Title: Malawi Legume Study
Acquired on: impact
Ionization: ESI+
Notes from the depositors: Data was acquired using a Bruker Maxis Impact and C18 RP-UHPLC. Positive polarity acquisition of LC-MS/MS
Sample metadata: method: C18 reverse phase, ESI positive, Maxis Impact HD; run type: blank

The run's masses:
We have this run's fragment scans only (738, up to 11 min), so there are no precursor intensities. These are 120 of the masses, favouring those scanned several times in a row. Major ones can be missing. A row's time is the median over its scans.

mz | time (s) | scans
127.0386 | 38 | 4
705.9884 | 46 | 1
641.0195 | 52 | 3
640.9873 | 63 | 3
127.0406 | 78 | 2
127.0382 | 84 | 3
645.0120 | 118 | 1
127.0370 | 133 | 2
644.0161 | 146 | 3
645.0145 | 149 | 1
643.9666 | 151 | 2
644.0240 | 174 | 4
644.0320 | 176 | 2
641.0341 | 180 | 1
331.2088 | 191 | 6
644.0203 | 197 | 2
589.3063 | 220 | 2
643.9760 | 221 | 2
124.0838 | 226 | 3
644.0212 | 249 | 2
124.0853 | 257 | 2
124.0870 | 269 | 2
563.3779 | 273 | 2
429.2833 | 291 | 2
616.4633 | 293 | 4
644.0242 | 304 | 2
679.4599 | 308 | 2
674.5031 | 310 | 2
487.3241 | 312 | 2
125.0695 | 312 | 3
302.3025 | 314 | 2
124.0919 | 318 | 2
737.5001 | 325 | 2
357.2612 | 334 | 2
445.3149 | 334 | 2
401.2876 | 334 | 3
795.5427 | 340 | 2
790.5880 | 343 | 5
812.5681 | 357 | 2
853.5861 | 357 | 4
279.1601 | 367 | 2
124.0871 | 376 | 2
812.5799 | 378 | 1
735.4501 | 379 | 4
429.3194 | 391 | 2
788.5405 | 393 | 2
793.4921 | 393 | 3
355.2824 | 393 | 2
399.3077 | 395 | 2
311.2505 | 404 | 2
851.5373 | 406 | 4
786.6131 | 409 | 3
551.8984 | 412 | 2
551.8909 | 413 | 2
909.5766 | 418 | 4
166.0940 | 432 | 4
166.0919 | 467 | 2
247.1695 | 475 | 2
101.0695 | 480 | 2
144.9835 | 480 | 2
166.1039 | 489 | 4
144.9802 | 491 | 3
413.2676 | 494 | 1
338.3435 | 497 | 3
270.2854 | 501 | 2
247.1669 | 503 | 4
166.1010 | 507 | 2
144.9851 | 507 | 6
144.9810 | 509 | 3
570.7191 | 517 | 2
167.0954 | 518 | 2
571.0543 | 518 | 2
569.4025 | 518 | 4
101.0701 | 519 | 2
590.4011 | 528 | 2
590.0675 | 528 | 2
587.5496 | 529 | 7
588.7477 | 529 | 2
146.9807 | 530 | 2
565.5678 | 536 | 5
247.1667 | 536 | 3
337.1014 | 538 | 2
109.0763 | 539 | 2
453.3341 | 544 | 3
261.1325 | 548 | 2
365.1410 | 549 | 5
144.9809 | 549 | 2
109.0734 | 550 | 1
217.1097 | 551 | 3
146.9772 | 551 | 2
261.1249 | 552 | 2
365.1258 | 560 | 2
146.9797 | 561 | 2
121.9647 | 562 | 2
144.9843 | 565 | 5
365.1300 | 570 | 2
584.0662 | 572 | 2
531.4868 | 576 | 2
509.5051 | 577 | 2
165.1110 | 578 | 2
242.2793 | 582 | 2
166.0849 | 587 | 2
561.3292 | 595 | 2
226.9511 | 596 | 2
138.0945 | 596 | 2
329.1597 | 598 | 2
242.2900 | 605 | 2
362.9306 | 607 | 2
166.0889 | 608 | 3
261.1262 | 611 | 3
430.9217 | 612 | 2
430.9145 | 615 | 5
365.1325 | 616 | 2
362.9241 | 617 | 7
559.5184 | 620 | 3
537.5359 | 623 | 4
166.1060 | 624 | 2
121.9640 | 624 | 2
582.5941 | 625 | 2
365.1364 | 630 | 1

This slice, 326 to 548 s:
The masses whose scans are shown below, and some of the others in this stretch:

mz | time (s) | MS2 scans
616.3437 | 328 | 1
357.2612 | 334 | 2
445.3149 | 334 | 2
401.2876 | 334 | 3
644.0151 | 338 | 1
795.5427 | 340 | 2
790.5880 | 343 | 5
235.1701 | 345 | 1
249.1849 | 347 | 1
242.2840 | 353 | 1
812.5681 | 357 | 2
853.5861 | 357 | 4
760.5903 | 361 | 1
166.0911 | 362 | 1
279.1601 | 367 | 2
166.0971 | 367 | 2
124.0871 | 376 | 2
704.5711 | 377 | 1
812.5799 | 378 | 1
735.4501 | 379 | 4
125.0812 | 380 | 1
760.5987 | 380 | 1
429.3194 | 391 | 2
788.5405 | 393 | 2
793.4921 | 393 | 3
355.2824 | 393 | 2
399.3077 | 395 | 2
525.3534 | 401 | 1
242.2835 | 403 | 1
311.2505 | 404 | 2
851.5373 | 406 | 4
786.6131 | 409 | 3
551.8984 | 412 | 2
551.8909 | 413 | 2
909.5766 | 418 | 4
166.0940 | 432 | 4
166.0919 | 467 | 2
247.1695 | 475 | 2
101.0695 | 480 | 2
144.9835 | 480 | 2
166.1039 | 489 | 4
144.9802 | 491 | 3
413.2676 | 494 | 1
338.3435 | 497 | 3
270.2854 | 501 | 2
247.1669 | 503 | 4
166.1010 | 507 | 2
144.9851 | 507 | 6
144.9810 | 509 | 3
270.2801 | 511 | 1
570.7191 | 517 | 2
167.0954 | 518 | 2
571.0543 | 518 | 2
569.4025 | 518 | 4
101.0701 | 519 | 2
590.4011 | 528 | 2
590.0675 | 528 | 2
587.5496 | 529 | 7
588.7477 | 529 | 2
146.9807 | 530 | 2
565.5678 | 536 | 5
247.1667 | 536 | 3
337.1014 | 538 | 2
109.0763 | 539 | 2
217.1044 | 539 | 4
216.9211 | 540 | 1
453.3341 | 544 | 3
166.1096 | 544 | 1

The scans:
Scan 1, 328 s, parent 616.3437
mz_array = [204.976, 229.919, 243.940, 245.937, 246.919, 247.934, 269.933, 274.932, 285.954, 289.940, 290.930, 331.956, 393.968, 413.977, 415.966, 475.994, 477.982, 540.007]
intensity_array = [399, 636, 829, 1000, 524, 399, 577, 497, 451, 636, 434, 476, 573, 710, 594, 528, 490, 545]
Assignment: Ion formula probably C27H55NO12P+. This scan alone may not settle the call. Some main peaks are unassigned, so the spectrum may be mixed.

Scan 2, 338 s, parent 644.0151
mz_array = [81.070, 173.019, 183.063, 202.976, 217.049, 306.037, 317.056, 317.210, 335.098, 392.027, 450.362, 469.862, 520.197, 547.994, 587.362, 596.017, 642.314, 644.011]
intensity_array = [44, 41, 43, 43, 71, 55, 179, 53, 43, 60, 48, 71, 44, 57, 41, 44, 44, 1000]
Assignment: Low-mass fragments fit 81.070 C6H9+.

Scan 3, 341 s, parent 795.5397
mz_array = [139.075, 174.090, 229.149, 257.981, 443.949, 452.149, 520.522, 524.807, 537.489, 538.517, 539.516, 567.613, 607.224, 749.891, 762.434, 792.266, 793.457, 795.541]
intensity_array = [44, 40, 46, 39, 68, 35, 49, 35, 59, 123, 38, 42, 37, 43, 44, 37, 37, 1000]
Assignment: Ion formula probably C39H80NaO14+. Another ion of the same compound would help confirm this.

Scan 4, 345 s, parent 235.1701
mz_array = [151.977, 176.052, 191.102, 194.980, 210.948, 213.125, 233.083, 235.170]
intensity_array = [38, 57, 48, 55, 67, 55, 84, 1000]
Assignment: Ion formula probably C15H23O2+. This scan alone may not settle the call.

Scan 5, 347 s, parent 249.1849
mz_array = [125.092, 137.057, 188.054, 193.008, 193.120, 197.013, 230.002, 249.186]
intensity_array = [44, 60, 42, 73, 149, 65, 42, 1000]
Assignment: Ion formula probably C16H25O2+. This scan alone may not settle the call.

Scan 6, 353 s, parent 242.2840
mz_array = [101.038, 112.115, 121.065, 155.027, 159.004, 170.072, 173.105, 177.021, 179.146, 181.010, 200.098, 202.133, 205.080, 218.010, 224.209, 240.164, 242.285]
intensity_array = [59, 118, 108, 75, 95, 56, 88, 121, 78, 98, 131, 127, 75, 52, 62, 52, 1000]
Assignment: Ion formula probably C16H36N+.

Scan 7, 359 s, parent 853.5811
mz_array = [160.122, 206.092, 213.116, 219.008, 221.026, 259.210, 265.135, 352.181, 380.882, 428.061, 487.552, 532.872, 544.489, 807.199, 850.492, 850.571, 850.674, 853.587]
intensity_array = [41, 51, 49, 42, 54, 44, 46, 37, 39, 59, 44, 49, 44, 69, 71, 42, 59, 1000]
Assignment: Ion formula probably C42H86NaO15+. Another ion of the same compound would help confirm this.

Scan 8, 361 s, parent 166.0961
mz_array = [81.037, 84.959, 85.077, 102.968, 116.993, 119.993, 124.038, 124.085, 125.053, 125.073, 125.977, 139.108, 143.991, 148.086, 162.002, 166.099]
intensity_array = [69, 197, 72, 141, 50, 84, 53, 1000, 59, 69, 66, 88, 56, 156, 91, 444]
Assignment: Precursor loses H2O to 148.086, C2H2O to 124.085. Low-mass fragments fit 85.077 C4H9N2+.

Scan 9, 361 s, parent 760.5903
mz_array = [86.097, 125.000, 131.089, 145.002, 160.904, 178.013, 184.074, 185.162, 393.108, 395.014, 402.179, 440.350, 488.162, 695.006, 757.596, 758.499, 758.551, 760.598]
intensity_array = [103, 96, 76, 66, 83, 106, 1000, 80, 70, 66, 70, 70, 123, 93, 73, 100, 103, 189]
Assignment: Probably PC 34:1, C42H82NO8P, as [M+H]+.
Assigned peaks: 86.097 C5H12N+ | 125.000 C2H6O4P+ | 184.074 C5H15NO4P+ | 440.350 C22H51NO5P+

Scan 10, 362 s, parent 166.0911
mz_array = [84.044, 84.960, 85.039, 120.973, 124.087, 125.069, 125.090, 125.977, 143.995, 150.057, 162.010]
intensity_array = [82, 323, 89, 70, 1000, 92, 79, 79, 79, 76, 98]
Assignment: Unassigned.

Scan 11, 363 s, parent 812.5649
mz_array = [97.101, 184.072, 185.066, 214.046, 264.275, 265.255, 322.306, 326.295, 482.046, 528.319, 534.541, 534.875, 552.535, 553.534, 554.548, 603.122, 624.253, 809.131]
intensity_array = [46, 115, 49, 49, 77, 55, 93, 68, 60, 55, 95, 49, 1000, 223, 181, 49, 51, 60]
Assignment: Tentatively the lipid PI-Cer 35:0;O3 (C41H82NO12P, [M+H]+).
Assigned peaks: 97.101 C7H13+ | 184.072 C5H15NO4P+ | 185.066 C5H13O7+ | 552.535 C35H70NO3+ | 553.534 C39H69O+ | 554.548 C35H72NO3+

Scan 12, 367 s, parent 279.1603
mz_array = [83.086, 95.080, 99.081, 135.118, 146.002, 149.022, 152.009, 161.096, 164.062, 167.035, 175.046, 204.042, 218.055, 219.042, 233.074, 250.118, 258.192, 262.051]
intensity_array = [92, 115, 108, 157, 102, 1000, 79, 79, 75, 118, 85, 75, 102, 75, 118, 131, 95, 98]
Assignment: Likely formula C16H22O4 ([M+H]+, ion C16H23O4+). Likely class: Benzene and substituted derivatives.
Assigned peaks: 83.086 C6H11+ loss of C10H12O4 | 99.081 C6H11O+ loss of C10H12O3 | 135.118 C10H15+ loss of C6H8O4 | 149.022 C8H5O3+ loss of C8H18O | 161.096 C11H13O+ loss of C5H10O3 | 167.035 C8H7O4+ loss of C8H16

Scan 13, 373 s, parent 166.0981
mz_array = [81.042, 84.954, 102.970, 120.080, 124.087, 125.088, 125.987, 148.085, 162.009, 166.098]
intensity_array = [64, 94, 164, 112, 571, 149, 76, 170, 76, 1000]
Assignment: Precursor loses C2H2O to 124.087. Formula candidates: C8H12N3O+ 0.47.

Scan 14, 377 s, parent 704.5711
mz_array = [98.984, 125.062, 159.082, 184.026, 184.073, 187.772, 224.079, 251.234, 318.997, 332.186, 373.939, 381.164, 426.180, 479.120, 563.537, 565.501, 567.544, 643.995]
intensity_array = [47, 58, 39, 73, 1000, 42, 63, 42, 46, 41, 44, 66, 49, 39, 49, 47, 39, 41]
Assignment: Tentatively the lipid SM 33:2;O2 (C38H75N2O6P, [M+NH4]+).
Assigned peaks: 98.984 H4O4P+ | 184.073 C5H15NO4P+ | 224.079 C6H15N3O4P+ | 563.537 C37H71O3+ loss of CH8N3O3P

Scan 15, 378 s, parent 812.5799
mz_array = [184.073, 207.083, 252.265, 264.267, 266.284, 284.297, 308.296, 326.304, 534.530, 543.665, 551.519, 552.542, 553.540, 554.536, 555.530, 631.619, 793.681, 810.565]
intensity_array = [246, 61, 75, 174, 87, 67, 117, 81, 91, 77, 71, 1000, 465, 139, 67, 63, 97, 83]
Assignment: Ion formula probably C45H83NO9P+.
Assigned peaks: 184.073 C5H15NO4P+ | 264.267 C18H34N+ | 266.284 C18H36N+ | 308.296 C20H38NO+ | 326.304 C20H40NO2+ | 551.519 C39H67O+

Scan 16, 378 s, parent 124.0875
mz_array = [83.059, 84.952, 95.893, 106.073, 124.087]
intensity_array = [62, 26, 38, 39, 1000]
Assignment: Ion formula probably C6H10N3+.

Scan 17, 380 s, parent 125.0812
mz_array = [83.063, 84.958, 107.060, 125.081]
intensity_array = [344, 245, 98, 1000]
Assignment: Ion formula probably C5H9N4+. This scan alone may not settle the call.

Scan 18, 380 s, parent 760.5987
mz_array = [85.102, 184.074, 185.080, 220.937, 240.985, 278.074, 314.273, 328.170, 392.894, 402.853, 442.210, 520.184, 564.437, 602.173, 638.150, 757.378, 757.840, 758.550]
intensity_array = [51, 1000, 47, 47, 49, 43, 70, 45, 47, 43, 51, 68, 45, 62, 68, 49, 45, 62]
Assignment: Tentatively the lipid SM 36:3;O3 (C41H79N2O7P, [M+NH4]+).
Assigned peaks: 85.102 C6H13+ | 184.074 C5H15NO4P+ | 564.437 C30H63NO6P+ loss of C11H20N2O

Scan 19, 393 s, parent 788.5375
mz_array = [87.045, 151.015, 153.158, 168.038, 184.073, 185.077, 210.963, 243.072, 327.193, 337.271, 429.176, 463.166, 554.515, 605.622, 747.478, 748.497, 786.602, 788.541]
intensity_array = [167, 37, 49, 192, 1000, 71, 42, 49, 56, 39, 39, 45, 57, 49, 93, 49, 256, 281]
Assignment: Ion formula probably C42H79NO10P+. This scan alone may not settle the call.
Assigned peaks: 87.045 C4H7O2+ | 184.073 C5H15NO4P+ | 210.963 C4H4O8P+ | 327.193 C14H32O6P+ | 554.515 C34H68NO4+ | 788.541 C42H79NO10P+ precursor

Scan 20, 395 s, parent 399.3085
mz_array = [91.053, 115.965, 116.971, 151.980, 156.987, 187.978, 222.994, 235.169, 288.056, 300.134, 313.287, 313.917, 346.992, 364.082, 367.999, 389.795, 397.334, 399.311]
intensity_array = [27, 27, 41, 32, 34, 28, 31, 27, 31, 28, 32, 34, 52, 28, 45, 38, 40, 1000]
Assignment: Ion formula C21H44NaO5+; adduct and structure open. Another ion of the same compound would help confirm this.

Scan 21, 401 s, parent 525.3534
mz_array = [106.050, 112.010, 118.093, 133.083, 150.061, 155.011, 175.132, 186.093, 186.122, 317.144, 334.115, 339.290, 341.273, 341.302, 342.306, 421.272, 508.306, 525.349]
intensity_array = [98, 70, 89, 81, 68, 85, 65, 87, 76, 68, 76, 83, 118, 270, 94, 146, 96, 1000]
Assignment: Low-mass fragments fit 106.050 C3H8NO3+.

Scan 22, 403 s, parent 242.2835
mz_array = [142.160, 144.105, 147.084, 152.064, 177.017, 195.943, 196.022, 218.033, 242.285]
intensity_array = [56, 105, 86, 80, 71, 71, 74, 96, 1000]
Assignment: Ion formula probably C16H36N+.

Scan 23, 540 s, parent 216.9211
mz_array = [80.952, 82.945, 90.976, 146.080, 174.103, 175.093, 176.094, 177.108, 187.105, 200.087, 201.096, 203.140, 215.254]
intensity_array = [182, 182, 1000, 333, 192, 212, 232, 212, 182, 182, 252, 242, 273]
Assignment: Reads as salt cluster ion (C2O2ClF3Na3+). This scan alone may not settle the call.

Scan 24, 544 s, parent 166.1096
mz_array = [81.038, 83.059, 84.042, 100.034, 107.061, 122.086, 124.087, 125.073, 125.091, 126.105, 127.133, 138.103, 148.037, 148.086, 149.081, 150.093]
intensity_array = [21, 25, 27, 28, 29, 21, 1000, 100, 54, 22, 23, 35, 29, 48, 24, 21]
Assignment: Not annotated.

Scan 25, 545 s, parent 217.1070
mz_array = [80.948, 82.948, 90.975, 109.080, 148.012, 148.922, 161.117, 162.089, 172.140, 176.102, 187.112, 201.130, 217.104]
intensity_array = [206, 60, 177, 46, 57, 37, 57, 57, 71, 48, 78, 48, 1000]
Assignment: Reads as inorganic or metal-containing ion. This scan alone may not settle the call.

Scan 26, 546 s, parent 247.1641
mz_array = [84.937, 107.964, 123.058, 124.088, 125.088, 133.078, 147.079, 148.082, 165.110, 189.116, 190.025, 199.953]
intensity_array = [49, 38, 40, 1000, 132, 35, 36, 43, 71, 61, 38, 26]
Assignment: The ion at 124.088 would be the monomer if this is a proton-bound dimer. Formula candidates: C11H23N2O4+ 0.10. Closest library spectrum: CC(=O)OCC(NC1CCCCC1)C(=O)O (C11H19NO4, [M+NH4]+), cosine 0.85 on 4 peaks; too weak to name it.

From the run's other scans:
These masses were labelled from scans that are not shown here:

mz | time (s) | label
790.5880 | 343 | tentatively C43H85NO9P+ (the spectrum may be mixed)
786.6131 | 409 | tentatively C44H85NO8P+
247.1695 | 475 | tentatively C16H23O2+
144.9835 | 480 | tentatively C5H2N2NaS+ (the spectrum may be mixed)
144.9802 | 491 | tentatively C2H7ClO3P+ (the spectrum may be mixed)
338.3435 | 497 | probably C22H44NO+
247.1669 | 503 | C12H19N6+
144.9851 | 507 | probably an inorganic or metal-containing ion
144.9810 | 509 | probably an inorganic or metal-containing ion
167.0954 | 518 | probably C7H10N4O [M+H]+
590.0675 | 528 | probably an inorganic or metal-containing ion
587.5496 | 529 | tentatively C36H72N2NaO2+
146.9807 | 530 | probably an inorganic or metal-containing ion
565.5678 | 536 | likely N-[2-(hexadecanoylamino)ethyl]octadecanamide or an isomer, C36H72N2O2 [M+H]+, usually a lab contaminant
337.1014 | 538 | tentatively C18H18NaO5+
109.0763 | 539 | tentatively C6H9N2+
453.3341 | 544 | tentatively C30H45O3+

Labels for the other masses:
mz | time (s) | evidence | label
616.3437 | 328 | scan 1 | tentatively C27H55NO12P+ (the spectrum may be mixed)
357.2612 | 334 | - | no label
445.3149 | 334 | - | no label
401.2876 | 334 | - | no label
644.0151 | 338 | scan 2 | no label
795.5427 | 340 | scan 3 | tentatively C39H80NaO14+
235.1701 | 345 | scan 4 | tentatively C15H23O2+
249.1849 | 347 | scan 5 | tentatively C16H25O2+
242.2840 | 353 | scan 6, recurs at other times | tentatively C16H36N+ (perhaps background, or a peak's tail)
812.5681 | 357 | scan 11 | tentatively PI-Cer 35:0;O3, C41H82NO12P [M+H]+
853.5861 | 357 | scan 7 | tentatively C42H86NaO15+
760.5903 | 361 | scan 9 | likely PC 34:1, C42H82NO8P [M+H]+
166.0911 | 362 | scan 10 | no label
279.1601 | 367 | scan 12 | probably C16H22O4 [M+H]+
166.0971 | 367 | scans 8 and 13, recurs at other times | no label (perhaps background, or a peak's tail)
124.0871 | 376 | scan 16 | tentatively C6H10N3+
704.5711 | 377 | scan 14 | tentatively SM 33:2;O2, C38H75N2O6P [M+NH4]+
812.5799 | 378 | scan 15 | tentatively C45H83NO9P+
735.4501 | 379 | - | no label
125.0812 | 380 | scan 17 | tentatively C5H9N4+
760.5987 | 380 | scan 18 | tentatively SM 36:3;O3, C41H79N2O7P [M+NH4]+
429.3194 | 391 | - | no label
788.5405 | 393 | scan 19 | tentatively C42H79NO10P+
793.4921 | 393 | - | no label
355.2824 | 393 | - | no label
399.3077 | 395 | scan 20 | probably C21H44NaO5+
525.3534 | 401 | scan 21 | no label
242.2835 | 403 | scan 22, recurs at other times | tentatively C16H36N+ (perhaps background, or a peak's tail)
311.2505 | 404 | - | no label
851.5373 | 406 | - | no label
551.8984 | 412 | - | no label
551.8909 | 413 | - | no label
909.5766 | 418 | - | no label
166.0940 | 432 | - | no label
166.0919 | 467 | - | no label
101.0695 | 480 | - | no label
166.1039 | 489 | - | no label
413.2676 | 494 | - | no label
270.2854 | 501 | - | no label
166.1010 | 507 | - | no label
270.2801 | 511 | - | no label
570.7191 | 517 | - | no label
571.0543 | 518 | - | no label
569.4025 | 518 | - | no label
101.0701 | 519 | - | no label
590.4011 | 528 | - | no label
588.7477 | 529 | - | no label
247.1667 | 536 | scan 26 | no label
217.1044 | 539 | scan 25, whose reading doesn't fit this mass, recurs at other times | no label (perhaps background, or a peak's tail)
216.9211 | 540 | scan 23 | probably a salt cluster ion
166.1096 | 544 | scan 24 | no label